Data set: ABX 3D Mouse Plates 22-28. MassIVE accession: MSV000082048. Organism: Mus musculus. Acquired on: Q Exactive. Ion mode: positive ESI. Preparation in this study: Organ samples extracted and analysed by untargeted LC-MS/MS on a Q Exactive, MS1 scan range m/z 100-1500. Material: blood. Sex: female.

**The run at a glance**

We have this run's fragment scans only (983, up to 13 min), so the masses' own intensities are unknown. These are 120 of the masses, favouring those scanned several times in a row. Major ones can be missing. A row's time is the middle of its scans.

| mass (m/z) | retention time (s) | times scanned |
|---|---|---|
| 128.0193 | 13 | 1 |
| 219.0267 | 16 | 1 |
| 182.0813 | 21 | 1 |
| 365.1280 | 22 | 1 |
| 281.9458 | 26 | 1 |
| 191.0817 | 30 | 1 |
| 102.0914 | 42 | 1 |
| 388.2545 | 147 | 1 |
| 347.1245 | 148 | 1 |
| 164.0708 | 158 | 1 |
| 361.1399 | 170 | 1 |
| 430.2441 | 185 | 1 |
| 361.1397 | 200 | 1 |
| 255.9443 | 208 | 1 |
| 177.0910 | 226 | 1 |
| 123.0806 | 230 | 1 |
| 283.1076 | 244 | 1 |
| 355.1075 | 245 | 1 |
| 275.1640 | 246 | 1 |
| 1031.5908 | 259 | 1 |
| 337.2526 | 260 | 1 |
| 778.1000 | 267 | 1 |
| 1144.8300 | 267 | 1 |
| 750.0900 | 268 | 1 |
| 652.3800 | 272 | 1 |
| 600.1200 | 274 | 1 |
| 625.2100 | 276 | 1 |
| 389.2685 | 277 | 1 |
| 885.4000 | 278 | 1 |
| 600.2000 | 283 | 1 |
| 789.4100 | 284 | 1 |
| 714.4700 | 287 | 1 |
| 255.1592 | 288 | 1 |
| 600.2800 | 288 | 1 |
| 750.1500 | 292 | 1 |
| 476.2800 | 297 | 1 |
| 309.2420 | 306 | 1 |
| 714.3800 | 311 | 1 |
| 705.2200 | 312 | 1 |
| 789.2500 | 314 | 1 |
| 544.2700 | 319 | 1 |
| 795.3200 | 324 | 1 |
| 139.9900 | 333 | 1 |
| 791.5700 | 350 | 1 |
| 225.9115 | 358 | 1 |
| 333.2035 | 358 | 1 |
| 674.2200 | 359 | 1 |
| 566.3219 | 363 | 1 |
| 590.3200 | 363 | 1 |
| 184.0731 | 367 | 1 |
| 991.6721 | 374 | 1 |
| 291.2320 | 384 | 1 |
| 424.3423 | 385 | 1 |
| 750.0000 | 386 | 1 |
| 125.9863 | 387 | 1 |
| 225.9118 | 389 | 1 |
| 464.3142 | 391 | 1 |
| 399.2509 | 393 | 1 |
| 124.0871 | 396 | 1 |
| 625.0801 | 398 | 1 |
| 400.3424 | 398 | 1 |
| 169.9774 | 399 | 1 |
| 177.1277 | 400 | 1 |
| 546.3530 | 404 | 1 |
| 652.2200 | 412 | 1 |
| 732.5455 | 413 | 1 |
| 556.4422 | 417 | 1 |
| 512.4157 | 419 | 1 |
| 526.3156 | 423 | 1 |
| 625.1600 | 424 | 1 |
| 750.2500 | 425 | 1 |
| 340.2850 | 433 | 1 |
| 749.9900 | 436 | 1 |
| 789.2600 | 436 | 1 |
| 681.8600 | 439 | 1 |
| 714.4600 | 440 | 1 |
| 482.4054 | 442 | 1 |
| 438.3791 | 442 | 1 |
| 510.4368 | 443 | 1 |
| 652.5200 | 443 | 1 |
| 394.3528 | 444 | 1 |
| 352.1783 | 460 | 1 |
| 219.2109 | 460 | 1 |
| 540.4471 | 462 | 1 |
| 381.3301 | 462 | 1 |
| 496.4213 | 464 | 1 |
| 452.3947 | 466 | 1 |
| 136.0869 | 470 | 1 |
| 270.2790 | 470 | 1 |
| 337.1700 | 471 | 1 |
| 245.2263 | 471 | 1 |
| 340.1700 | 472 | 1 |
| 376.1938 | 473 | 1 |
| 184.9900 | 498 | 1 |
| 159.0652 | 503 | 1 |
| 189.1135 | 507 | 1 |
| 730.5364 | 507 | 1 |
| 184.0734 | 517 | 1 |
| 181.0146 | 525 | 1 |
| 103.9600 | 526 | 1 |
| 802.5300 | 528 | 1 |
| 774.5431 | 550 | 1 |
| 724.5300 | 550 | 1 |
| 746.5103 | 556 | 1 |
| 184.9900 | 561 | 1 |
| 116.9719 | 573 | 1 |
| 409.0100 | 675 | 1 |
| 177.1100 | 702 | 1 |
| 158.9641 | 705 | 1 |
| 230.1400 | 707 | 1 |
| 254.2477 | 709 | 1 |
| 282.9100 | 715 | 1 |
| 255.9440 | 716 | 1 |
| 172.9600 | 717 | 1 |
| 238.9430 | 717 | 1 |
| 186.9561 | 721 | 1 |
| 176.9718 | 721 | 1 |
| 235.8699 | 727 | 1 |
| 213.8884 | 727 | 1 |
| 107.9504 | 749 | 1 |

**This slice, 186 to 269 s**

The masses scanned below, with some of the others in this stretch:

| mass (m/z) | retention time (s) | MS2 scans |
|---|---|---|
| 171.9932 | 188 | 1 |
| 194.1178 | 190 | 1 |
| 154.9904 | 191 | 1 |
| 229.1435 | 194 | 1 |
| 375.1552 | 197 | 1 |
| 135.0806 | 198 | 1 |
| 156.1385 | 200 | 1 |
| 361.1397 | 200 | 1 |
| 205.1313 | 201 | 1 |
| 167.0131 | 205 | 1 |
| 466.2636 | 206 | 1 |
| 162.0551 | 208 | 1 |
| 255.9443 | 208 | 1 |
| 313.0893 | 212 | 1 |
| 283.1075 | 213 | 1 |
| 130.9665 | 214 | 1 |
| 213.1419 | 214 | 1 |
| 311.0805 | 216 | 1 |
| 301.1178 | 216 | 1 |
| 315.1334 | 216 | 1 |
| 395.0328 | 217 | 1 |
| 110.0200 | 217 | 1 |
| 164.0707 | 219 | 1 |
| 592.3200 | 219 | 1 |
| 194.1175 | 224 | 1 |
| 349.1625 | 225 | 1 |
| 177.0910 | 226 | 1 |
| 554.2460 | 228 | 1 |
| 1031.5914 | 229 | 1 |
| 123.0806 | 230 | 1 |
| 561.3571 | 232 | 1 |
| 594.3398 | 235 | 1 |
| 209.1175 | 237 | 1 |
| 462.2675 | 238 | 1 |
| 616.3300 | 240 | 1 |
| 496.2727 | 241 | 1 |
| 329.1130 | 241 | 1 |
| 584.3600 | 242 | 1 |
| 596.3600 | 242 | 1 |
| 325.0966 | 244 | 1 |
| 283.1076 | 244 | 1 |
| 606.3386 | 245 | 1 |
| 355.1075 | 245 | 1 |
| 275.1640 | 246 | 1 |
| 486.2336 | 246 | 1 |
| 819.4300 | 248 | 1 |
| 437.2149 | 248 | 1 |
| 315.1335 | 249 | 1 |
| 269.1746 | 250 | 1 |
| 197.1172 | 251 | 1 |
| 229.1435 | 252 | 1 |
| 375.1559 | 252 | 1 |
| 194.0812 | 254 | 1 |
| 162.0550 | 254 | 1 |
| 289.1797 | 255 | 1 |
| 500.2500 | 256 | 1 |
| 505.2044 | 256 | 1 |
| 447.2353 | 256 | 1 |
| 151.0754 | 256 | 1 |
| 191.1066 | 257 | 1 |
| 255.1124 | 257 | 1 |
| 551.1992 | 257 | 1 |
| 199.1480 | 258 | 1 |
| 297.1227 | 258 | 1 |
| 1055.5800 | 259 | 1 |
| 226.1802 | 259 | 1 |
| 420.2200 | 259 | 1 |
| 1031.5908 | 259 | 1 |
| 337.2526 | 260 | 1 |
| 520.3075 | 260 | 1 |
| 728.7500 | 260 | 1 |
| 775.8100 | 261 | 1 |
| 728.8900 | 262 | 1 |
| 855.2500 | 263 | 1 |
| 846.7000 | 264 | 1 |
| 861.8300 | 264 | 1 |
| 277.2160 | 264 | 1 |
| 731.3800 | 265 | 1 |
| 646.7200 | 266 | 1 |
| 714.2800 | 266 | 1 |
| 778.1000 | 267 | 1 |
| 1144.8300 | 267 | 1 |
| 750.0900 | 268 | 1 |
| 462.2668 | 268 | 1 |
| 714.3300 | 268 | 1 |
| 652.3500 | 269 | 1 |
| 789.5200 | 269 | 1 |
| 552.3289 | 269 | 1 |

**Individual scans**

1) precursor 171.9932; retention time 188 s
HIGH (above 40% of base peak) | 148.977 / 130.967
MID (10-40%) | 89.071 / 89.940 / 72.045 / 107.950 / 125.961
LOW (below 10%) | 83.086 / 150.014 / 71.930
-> Reads as inorganic or metal-containing ion. (p = 0.80)

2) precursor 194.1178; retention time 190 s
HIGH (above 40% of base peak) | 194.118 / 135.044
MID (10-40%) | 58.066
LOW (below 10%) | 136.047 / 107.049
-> Tentatively (4-carboxyphenyl)methyl-trimethylazanium, C[N+](C)(C)Cc1ccc(C(=O)O)cc1 (C11H16NO2, [M]+). (p = 0.58).
Peaks: 58.066 C3H8N+; 107.049 C7H7O+ (C4H9NO lost); 135.044 C8H7O2+ (C3H9N lost); 194.118 C11H16NO2+ precursor
Structure candidates for C11H16NO2 [M]+, most likely first: (4-carboxyphenyl)methyl-trimethylazanium, C[N+](C)(C)Cc1ccc(C(=O)O)cc1, p=0.58; (3-carboxyphenyl)methyl-trimethylazanium, C[N+](C)(C)Cc1cccc(C(=O)O)c1, p=0.06; other, p=0.36

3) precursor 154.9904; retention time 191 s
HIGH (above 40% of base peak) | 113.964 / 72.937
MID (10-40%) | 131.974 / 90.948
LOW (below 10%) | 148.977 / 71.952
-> Reads as inorganic or metal-containing ion. (p = 0.80)

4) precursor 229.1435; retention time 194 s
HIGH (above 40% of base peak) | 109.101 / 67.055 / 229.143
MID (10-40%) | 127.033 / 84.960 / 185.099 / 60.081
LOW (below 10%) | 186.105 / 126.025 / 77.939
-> Likely formula C12H20O4 ([M+H]+, ion C12H21O4+). This scan alone may not settle the call. (p = 0.91).
Peaks: 67.055 C5H7+; 109.101 C8H13+; 229.143 C12H21O4+ precursor

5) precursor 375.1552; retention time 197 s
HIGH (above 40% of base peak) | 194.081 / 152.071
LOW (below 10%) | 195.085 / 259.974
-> Likely formula C19H22N2O6 ([M+H]+, ion C19H23N2O6+). (p = 0.81).
Peaks: 152.071 C8H10NO2+; 194.081 C10H12NO3+
Structure candidates for C19H22N2O6 [M+H]+, most likely first: Cc1c(C=O)[nH]c(Cc2[nH]c(C=O)c(C)c2CCC(=O)O)c1CCC(=O)O, p=0.46; Cc1c(Cc2[nH]c(C=O)c(CCC(=O)O)c2C)[nH]c(C=O)c1CCC(=O)O (in silico), p=0.03; other, p=0.51

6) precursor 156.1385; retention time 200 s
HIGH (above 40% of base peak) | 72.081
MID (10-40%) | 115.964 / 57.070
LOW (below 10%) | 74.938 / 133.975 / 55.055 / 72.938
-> Likely formula C9H17NO ([M+H]+, ion C9H18NO+). (p = 0.85).
Peaks: 57.070 C4H9+ (C5H9NO lost); 72.081 C4H10N+ (C5H8O lost)

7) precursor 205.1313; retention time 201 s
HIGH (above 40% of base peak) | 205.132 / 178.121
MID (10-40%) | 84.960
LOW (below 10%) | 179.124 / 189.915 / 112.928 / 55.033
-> Ion formula C10H18N2NaO+; adduct and structure open. This scan alone may not settle the call. (p = 0.93).
Peaks: 178.121 C9H17NNaO+ (HCN lost); 205.132 C10H18N2NaO+ precursor

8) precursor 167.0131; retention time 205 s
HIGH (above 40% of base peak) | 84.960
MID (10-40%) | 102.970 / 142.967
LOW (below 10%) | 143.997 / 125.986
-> Probably not a sample metabolite as such: calcium adduct ion, CaC5H7N2O2+. (p = 0.86)

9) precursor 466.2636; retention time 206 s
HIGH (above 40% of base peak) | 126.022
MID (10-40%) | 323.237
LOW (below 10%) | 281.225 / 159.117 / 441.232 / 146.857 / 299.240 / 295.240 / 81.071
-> Ion formula C25H40NO5S+; adduct and structure open. (p = 0.92). Class: Steroids and steroid derivatives. This scan alone may not settle the call.
Peaks: 81.071 C6H9+; 126.022 C2H8NO3S+; 159.117 C12H15+; 299.240 C18H35OS+; 323.237 C23H31O+

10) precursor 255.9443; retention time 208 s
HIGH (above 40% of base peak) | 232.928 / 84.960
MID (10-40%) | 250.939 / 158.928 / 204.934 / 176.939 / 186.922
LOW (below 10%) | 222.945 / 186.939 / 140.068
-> Reads as inorganic or metal-containing ion. (p = 0.80)

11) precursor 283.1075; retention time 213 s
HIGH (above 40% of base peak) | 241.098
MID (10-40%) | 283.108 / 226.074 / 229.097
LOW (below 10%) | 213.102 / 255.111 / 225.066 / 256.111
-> Best ion formula, uncertain: C16H15N2O3+. This ion alone may not settle the call. (p = 0.82).
Peaks: 213.102 C13H13N2O+ (C3H2O2 lost); 225.066 C13H9N2O2+ (C3H6O lost); 226.074 C13H10N2O2+•; 229.097 C13H13N2O2+ (C3H2O lost); 241.098 C14H13N2O2+ (C2H2O lost); 283.108 C16H15N2O3+ precursor

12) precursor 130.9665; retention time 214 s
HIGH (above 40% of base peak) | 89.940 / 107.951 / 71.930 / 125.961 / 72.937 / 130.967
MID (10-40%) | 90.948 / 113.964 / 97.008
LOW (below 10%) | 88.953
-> Probably not a sample metabolite as such: iron adduct ion, FeC2H5NO2+. (p = 0.97)

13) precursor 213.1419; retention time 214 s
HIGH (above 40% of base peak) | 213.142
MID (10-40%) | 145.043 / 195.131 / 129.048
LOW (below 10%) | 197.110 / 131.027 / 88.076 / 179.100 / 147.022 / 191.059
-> Precursor loses H2O to 195.131.

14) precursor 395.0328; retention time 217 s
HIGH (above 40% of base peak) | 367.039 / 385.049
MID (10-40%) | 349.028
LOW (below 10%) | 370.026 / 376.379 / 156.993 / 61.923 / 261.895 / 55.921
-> Precursor loses CO to 367.039, CH2O2 to 349.028.

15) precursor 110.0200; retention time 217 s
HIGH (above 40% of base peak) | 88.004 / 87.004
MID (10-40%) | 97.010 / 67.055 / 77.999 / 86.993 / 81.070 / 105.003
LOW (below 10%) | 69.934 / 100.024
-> Reads as inorganic or metal-containing ion. (p = 0.91)

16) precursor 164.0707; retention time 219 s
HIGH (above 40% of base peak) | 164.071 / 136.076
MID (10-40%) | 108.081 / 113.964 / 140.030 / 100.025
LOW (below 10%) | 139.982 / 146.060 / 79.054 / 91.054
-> Best ion formula, uncertain: C9H10NO2+. (p = 0.90).
Peaks: 79.054 C6H7+ (C3H3NO2 lost); 91.054 C7H7+ (C2H3NO2 lost); 108.081 C7H10N+ (C2O2 lost); 136.076 C8H10NO+ (CO lost); 146.060 C9H8NO+ (H2O lost); 164.071 C9H10NO2+ precursor

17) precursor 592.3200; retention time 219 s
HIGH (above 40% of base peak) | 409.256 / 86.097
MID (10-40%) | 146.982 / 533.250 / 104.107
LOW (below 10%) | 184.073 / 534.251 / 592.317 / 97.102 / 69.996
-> Likely formula C26H52NO10P ([M+Na]+, ion C26H52NNaO10P+). (p = 0.78).
Peaks: 86.097 C5H12N+; 97.102 C7H13+; 104.107 C5H14NO+; 146.982 C2H5NaO4P+; 409.256 C21H38NaO6+; 533.250 C23H43NaO10P+ (C3H9N lost); 592.317 C26H52NNaO10P+ precursor

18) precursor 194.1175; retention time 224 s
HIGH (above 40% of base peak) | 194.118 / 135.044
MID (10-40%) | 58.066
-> Tentatively (4-carboxyphenyl)methyl-trimethylazanium, C[N+](C)(C)Cc1ccc(C(=O)O)cc1 (C11H16NO2, [M]+). (p = 0.58).
Peaks: 58.066 C3H8N+; 135.044 C8H7O2+ (C3H9N lost); 194.118 C11H16NO2+ precursor
Structure candidates for C11H16NO2 [M]+, most likely first: (4-carboxyphenyl)methyl-trimethylazanium, C[N+](C)(C)Cc1ccc(C(=O)O)cc1, p=0.58; (3-carboxyphenyl)methyl-trimethylazanium, C[N+](C)(C)Cc1cccc(C(=O)O)c1, p=0.06; other, p=0.36

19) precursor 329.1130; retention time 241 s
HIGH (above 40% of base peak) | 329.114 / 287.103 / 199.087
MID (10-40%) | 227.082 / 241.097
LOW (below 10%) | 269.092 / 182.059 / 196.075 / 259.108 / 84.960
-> Best ion formula, uncertain: C17H17N2O5+. (p = 0.70).
Peaks: 182.059 C12H8NO+; 196.075 C13H10NO+; 199.087 C12H11N2O+; 227.082 C13H11N2O2+; 241.097 C14H13N2O2+ (C3H4O3 lost); 259.108 C14H15N2O3+ (C3H2O2 lost); 269.092 C15H13N2O3+ (C2H4O2 lost); 287.103 C15H15N2O4+ (C2H2O lost); 329.114 C17H17N2O5+ precursor

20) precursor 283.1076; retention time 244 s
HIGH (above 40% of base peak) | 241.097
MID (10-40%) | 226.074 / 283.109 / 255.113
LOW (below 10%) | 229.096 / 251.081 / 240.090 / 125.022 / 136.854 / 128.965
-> Best ion formula, uncertain: C16H15N2O3+. This spectrum alone may not be enough to confirm it. (p = 0.79).
Peaks: 226.074 C13H10N2O2+•; 241.097 C14H13N2O2+ (C2H2O lost); 251.081 C15H11N2O2+ (CH4O lost); 255.113 C15H15N2O2+ (CO lost); 283.109 C16H15N2O3+ precursor

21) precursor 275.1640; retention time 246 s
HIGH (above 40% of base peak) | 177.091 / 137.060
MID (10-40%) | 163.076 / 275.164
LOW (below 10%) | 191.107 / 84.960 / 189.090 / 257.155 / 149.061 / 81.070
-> Ion formula C17H23O3+; adduct and structure open. (p = 0.99).
Peaks: 81.070 C6H9+; 137.060 C8H9O2+; 149.061 C9H9O2+; 163.076 C10H11O2+; 177.091 C11H13O2+ (C6H10O lost); 189.090 C12H13O2+ (C5H10O lost); 191.107 C12H15O2+ (C5H8O lost); 257.155 C17H21O2+ (H2O lost); 275.164 C17H23O3+ precursor

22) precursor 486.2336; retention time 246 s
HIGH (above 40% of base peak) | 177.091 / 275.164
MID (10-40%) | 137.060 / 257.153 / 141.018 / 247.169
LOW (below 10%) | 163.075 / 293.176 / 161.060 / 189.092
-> Likely formula C23H32O10 ([M+NH4]+, ion C23H36NO10+). (p = 0.97).
Peaks: 137.060 C8H9O2+; 141.018 C6H5O4+; 161.060 C10H9O2+; 163.075 C10H11O2+; 177.091 C11H13O2+; 189.092 C12H13O2+; 247.169 C16H23O2+; 257.153 C17H21O2+; 275.164 C17H23O3+; 293.176 C17H25O4+

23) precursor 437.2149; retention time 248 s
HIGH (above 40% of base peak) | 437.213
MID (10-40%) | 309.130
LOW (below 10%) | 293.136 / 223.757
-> Ion formula C21H34NaO8+; adduct and structure open. (p = 0.95).
Peaks: 293.136 C14H22NaO5+; 309.130 C14H22NaO6+; 437.213 C21H34NaO8+ precursor

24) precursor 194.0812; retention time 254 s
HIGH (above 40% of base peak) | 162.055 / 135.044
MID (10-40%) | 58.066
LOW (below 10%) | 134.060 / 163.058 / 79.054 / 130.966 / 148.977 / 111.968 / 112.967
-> Ion formula C10H12NO3+; adduct and structure open. (p = 1.00).
Peaks: 58.066 C3H8N+; 134.060 C8H8NO+ (C2H4O2 lost); 135.044 C8H7O2+ (C2H5NO lost); 162.055 C9H8NO2+ (CH4O lost)

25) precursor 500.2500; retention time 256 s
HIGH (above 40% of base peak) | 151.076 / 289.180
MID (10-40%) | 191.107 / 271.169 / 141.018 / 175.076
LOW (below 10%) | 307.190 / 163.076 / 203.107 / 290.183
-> Likely formula C24H34O10 ([M+NH4]+, ion C24H38NO10+). (p = 0.99).
Peaks: 141.018 C6H5O4+; 151.076 C9H11O2+; 163.076 C10H11O2+; 175.076 C11H11O2+; 191.107 C12H15O2+; 203.107 C13H15O2+; 271.169 C18H23O2+; 289.180 C18H25O3+; 307.190 C18H27O4+

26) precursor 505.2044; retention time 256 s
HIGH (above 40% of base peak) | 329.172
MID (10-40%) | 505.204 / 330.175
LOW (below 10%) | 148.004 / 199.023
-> Elutes with scan 25, and the two masses fit one molecule, C24H34O10, as [M+NH4]+ there and [M+Na]+ here. So this ion is probably C24H34NaO10+.
Peaks: 329.172 C18H26NaO4+; 505.204 C24H34NaO10+ precursor

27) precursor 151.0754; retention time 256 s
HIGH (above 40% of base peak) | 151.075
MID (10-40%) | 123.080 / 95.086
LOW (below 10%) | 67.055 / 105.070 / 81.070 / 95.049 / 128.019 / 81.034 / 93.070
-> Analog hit: 4-Methylcatechol | Cc1ccc(O)c(O)c1 | [M+H]+ | delta +26.0157 | +C2H2. Formula C9H10O2, [M+H]+. Suggests C2H2 more (two carbons and a double bond). The link is tentative.
Peaks: 67.055 C5H7+ (C4H4O2 lost); 81.034 C5H5O+ (C4H6O lost); 81.070 C6H9+ (C3H2O2 lost); 93.070 C7H9+ (C2H2O2 lost); 95.049 C6H7O+ (C3H4O lost); 95.086 C7H11+ (C2O2 lost); 105.070 C8H9+ (CH2O2 lost); 123.080 C8H11O+ (CO lost); 151.075 C9H11O2+ precursor

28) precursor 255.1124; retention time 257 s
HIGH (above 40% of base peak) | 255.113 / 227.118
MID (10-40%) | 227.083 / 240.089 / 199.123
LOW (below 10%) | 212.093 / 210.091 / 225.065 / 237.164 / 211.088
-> Likely formula C15H14N2O2 ([M+H]+, ion C15H15N2O2+). (p = 0.90).
Peaks: 199.123 C13H15N2+ (C2O2 lost); 210.091 C14H12NO+ (CH3NO lost); 225.065 C13H9N2O2+ (C2H6 lost); 227.118 C14H15N2O+ (CO lost); 240.089 C14H12N2O2+•; 255.113 C15H15N2O2+ precursor

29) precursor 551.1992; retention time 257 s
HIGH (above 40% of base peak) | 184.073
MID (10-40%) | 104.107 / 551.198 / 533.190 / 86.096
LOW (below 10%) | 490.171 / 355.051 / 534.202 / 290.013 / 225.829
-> Precursor loses H2O to 533.190. Low-mass fragments fit 104.107 C5H14NO+, 86.096 C5H12N+. Formula candidates: C24H31N4O11+, score 0.22.

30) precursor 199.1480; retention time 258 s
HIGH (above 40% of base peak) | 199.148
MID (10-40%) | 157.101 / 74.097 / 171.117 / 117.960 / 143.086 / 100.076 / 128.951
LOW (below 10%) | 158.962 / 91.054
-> Best ion formula, uncertain: C15H19+. (p = 0.64).
Peaks: 91.054 C7H7+; 143.086 C11H11+ (C4H8 lost); 157.101 C12H13+ (C3H6 lost); 171.117 C13H15+ (C2H4 lost); 199.148 C15H19+ precursor

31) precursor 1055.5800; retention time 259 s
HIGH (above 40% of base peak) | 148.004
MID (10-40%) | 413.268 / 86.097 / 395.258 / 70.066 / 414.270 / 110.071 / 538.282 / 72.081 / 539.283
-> Low-mass fragments fit 110.071 C5H8N3+, 86.097 C5H12N+, 72.081 C4H10N+, 70.066 C4H8N+.

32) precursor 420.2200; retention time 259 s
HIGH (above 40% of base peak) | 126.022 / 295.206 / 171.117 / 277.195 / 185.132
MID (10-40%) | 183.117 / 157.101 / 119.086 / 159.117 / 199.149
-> Formula candidates: C23H34NO4S+, score 0.61; C26H31ClN3+, score 0.39. Top candidate: [M+H]+ of C23H33NO4S. Assuming C23H34NO4S+: assigned product ions: 295.206 C21H27O+, 277.195 C21H25+, 199.149 C15H19+, 185.132 C14H17+, 183.117 C14H15+, 171.117 C13H15+, 159.117 C12H15+, 157.101 C12H13+, 126.022 C2H8NO3S+, 119.086 C9H11+.

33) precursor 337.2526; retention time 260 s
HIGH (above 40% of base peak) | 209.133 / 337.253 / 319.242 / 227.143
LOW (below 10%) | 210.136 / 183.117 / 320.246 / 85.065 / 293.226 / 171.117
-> Best ion formula, uncertain: C24H33O+. (p = 0.84).
Peaks: 85.065 C5H9O+; 171.117 C13H15+; 183.117 C14H15+; 209.133 C16H17+; 227.143 C16H19O+; 293.226 C22H29+ (C2H4O lost); 319.242 C24H31+ (H2O lost); 337.253 C24H33O+ precursor

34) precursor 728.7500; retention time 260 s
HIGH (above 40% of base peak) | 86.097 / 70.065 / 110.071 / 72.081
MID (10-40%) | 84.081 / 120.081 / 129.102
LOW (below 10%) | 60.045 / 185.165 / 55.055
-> Low-mass fragments fit 129.102 C6H13N2O+, 120.081 C8H10N+, 110.071 C5H8N3+, 86.097 C5H12N+, 84.081 C5H10N+, 72.081 C4H10N+, 70.065 C4H8N+, 60.045 C2H6NO+, 55.055 C4H7+.

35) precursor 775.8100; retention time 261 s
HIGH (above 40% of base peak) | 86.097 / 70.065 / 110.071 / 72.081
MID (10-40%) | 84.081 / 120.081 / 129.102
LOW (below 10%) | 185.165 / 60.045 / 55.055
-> Low-mass fragments fit 129.102 C6H13N2O+, 120.081 C8H10N+, 110.071 C5H8N3+, 86.097 C5H12N+, 84.081 C5H10N+, 72.081 C4H10N+, 70.065 C4H8N+, 60.045 C2H6NO+, 55.055 C4H7+.

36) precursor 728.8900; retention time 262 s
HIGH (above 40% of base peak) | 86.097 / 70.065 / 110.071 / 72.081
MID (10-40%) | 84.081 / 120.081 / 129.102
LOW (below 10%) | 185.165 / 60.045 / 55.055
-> Low-mass fragments fit 129.102 C6H13N2O+, 120.081 C8H10N+, 110.071 C5H8N3+, 86.097 C5H12N+, 84.081 C5H10N+, 72.081 C4H10N+, 70.065 C4H8N+, 60.045 C2H6NO+, 55.055 C4H7+.

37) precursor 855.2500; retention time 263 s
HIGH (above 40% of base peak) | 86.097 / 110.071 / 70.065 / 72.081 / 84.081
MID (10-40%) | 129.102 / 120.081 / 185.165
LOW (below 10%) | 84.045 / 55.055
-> Low-mass fragments fit 129.102 C6H13N2O+, 120.081 C8H10N+, 110.071 C5H8N3+, 86.097 C5H12N+, 84.081 C5H10N+, 84.045 C4H6NO+, 72.081 C4H10N+, 70.065 C4H8N+, 55.055 C4H7+.

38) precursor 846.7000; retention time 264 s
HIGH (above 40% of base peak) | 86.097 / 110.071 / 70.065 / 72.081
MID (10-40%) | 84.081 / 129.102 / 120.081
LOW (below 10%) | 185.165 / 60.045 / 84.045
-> Low-mass fragments fit 129.102 C6H13N2O+, 120.081 C8H10N+, 110.071 C5H8N3+, 86.097 C5H12N+, 84.081 C5H10N+, 84.045 C4H6NO+, 72.081 C4H10N+, 70.065 C4H8N+, 60.045 C2H6NO+.

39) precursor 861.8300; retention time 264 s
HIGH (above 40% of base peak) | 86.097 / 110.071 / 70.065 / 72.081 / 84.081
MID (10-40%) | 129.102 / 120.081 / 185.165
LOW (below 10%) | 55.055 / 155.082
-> Low-mass fragments fit 155.082 C7H11N2O2+, 129.102 C6H13N2O+, 120.081 C8H10N+, 110.071 C5H8N3+, 86.097 C5H12N+, 84.081 C5H10N+, 72.081 C4H10N+, 70.065 C4H8N+, 55.055 C4H7+.

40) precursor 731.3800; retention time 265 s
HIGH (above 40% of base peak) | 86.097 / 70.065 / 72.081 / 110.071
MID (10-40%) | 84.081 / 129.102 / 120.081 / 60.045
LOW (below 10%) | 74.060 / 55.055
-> Low-mass fragments fit 129.102 C6H13N2O+, 120.081 C8H10N+, 110.071 C5H8N3+, 86.097 C5H12N+, 84.081 C5H10N+, 74.060 C3H8NO+, 72.081 C4H10N+, 70.065 C4H8N+, 60.045 C2H6NO+, 55.055 C4H7+.

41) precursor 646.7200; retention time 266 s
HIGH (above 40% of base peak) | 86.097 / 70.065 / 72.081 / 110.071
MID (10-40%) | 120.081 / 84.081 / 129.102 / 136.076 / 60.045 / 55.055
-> Low-mass fragments fit 136.076 C8H10NO+, 129.102 C6H13N2O+, 120.081 C8H10N+, 110.071 C5H8N3+, 86.097 C5H12N+, 84.081 C5H10N+, 72.081 C4H10N+, 70.065 C4H8N+, 60.045 C2H6NO+, 55.055 C4H7+. Formula candidates: C45H92N+, score 0.21.

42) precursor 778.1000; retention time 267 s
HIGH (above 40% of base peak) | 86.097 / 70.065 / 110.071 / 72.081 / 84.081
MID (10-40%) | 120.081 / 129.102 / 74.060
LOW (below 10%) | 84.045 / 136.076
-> Low-mass fragments fit 120.081 C8H10N+, 110.071 C5H8N3+, 86.097 C5H12N+, 84.081 C5H10N+, 84.045 C4H6NO+, 74.060 C3H8NO+, 72.081 C4H10N+, 70.065 C4H8N+.

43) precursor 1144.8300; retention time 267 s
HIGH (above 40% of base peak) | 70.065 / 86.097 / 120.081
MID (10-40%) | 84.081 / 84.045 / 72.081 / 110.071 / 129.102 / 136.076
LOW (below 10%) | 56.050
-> Low-mass fragments fit 136.076 C8H10NO+, 129.102 C6H13N2O+, 120.081 C8H10N+, 110.071 C5H8N3+, 86.097 C5H12N+, 84.081 C5H10N+, 84.045 C4H6NO+, 72.081 C4H10N+, 70.065 C4H8N+, 56.050 C3H6N+.

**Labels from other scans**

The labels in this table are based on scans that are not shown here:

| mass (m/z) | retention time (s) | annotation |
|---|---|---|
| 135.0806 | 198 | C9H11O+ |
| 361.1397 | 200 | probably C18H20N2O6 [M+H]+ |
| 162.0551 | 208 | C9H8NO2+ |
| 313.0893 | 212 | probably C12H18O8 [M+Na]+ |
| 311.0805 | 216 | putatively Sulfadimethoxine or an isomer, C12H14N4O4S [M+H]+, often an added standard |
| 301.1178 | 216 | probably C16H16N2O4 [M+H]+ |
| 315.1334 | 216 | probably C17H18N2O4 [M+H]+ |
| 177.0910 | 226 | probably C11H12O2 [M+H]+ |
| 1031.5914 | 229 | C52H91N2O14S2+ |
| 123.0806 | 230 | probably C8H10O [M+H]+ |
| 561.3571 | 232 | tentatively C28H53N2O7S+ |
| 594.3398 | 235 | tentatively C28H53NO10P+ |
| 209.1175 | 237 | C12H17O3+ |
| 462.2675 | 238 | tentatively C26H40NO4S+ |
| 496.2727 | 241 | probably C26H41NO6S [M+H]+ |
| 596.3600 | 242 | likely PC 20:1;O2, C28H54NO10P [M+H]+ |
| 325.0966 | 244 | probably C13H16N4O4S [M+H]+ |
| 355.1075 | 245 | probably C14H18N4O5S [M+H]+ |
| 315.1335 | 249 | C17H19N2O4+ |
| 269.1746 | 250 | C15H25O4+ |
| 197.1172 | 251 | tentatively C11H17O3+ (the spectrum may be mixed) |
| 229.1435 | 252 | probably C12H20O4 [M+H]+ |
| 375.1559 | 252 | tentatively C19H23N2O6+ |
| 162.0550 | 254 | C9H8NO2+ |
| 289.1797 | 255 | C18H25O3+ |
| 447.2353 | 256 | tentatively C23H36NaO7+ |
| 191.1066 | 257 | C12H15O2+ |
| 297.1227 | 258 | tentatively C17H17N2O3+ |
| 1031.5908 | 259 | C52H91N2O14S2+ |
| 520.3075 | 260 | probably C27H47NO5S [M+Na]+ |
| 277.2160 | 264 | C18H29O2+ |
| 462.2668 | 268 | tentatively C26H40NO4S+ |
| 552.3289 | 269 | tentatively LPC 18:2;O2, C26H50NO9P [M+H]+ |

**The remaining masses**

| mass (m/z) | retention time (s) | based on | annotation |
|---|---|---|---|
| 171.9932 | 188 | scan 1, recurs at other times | probably an inorganic or metal-containing ion (perhaps background, or a peak's tail) |
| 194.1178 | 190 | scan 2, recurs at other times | tentatively (4-carboxyphenyl)methyl-trimethylazanium, C11H16NO2 [M]+, usually a lab contaminant (perhaps background, or a peak's tail) |
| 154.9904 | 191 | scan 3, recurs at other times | probably an inorganic or metal-containing ion (perhaps background, or a peak's tail) |
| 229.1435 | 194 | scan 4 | probably C12H20O4 [M+H]+ |
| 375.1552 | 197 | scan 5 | probably C19H22N2O6 [M+H]+ |
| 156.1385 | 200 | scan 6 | probably C9H17NO [M+H]+ |
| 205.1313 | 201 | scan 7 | probably C10H18N2NaO+ |
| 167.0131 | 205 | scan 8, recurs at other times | probably a calcium adduct ion (perhaps background, or a peak's tail) |
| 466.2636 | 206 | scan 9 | probably C25H40NO5S+ |
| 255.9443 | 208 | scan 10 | probably an inorganic or metal-containing ion |
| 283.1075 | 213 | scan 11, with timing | probably [M+H-H2O]+ of the molecule that gives 301.1178 (C16H16N2O4) |
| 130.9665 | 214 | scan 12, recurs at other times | probably an iron adduct ion (perhaps background, or a peak's tail) |
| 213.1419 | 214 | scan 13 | unlabelled |
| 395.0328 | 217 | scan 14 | unlabelled |
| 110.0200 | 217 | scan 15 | probably an inorganic or metal-containing ion |
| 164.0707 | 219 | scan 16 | tentatively C9H10NO2+ |
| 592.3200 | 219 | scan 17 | probably C26H52NO10P [M+Na]+ |
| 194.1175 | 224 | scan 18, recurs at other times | tentatively (4-carboxyphenyl)methyl-trimethylazanium, C11H16NO2 [M]+, usually a lab contaminant (perhaps background, or a peak's tail) |
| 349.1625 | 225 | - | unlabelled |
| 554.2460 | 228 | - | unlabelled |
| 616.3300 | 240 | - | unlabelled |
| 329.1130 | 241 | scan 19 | tentatively C17H17N2O5+ |
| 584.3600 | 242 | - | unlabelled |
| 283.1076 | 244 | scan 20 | tentatively C16H15N2O3+ |
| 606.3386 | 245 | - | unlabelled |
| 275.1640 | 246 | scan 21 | C17H23O3+ |
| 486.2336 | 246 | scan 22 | probably C23H32O10 [M+NH4]+ |
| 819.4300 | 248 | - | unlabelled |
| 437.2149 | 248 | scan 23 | C21H34NaO8+ |
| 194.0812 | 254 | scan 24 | C10H12NO3+ |
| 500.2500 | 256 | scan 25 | probably C24H34O10 [M+NH4]+ |
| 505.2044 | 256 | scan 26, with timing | probably [M+Na]+ of the molecule that gives 500.2500 (C24H34O10) |
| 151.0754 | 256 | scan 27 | probably C9H10O2 [M+H]+ |
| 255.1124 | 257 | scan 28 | probably C15H14N2O2 [M+H]+ |
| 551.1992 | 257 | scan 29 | unlabelled |
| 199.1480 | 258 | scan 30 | tentatively C15H19+ |
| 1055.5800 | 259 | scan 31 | unlabelled |
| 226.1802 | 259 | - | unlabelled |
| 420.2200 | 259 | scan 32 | unlabelled |
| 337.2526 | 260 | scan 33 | tentatively C24H33O+ |
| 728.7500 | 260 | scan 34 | unlabelled |
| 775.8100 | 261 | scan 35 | unlabelled |
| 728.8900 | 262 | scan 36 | unlabelled |
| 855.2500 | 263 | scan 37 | unlabelled |
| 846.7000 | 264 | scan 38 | unlabelled |
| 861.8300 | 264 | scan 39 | unlabelled |
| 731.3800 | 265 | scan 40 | unlabelled |
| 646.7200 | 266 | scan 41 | unlabelled |
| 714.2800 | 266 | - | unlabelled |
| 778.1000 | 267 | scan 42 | unlabelled |
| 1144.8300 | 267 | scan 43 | unlabelled |
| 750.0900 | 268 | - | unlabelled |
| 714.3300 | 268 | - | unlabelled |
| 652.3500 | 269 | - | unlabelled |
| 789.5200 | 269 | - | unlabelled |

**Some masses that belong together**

- At 216 s, 2 masses probably come from one molecule, C16H16N2O4: 301.1178 [M+H]+ and 283.1075 [M+H-H2O]+.
- At 256 s, 2 masses probably come from one molecule, C24H34O10: 500.2500 [M+NH4]+ and 505.2044 [M+Na]+.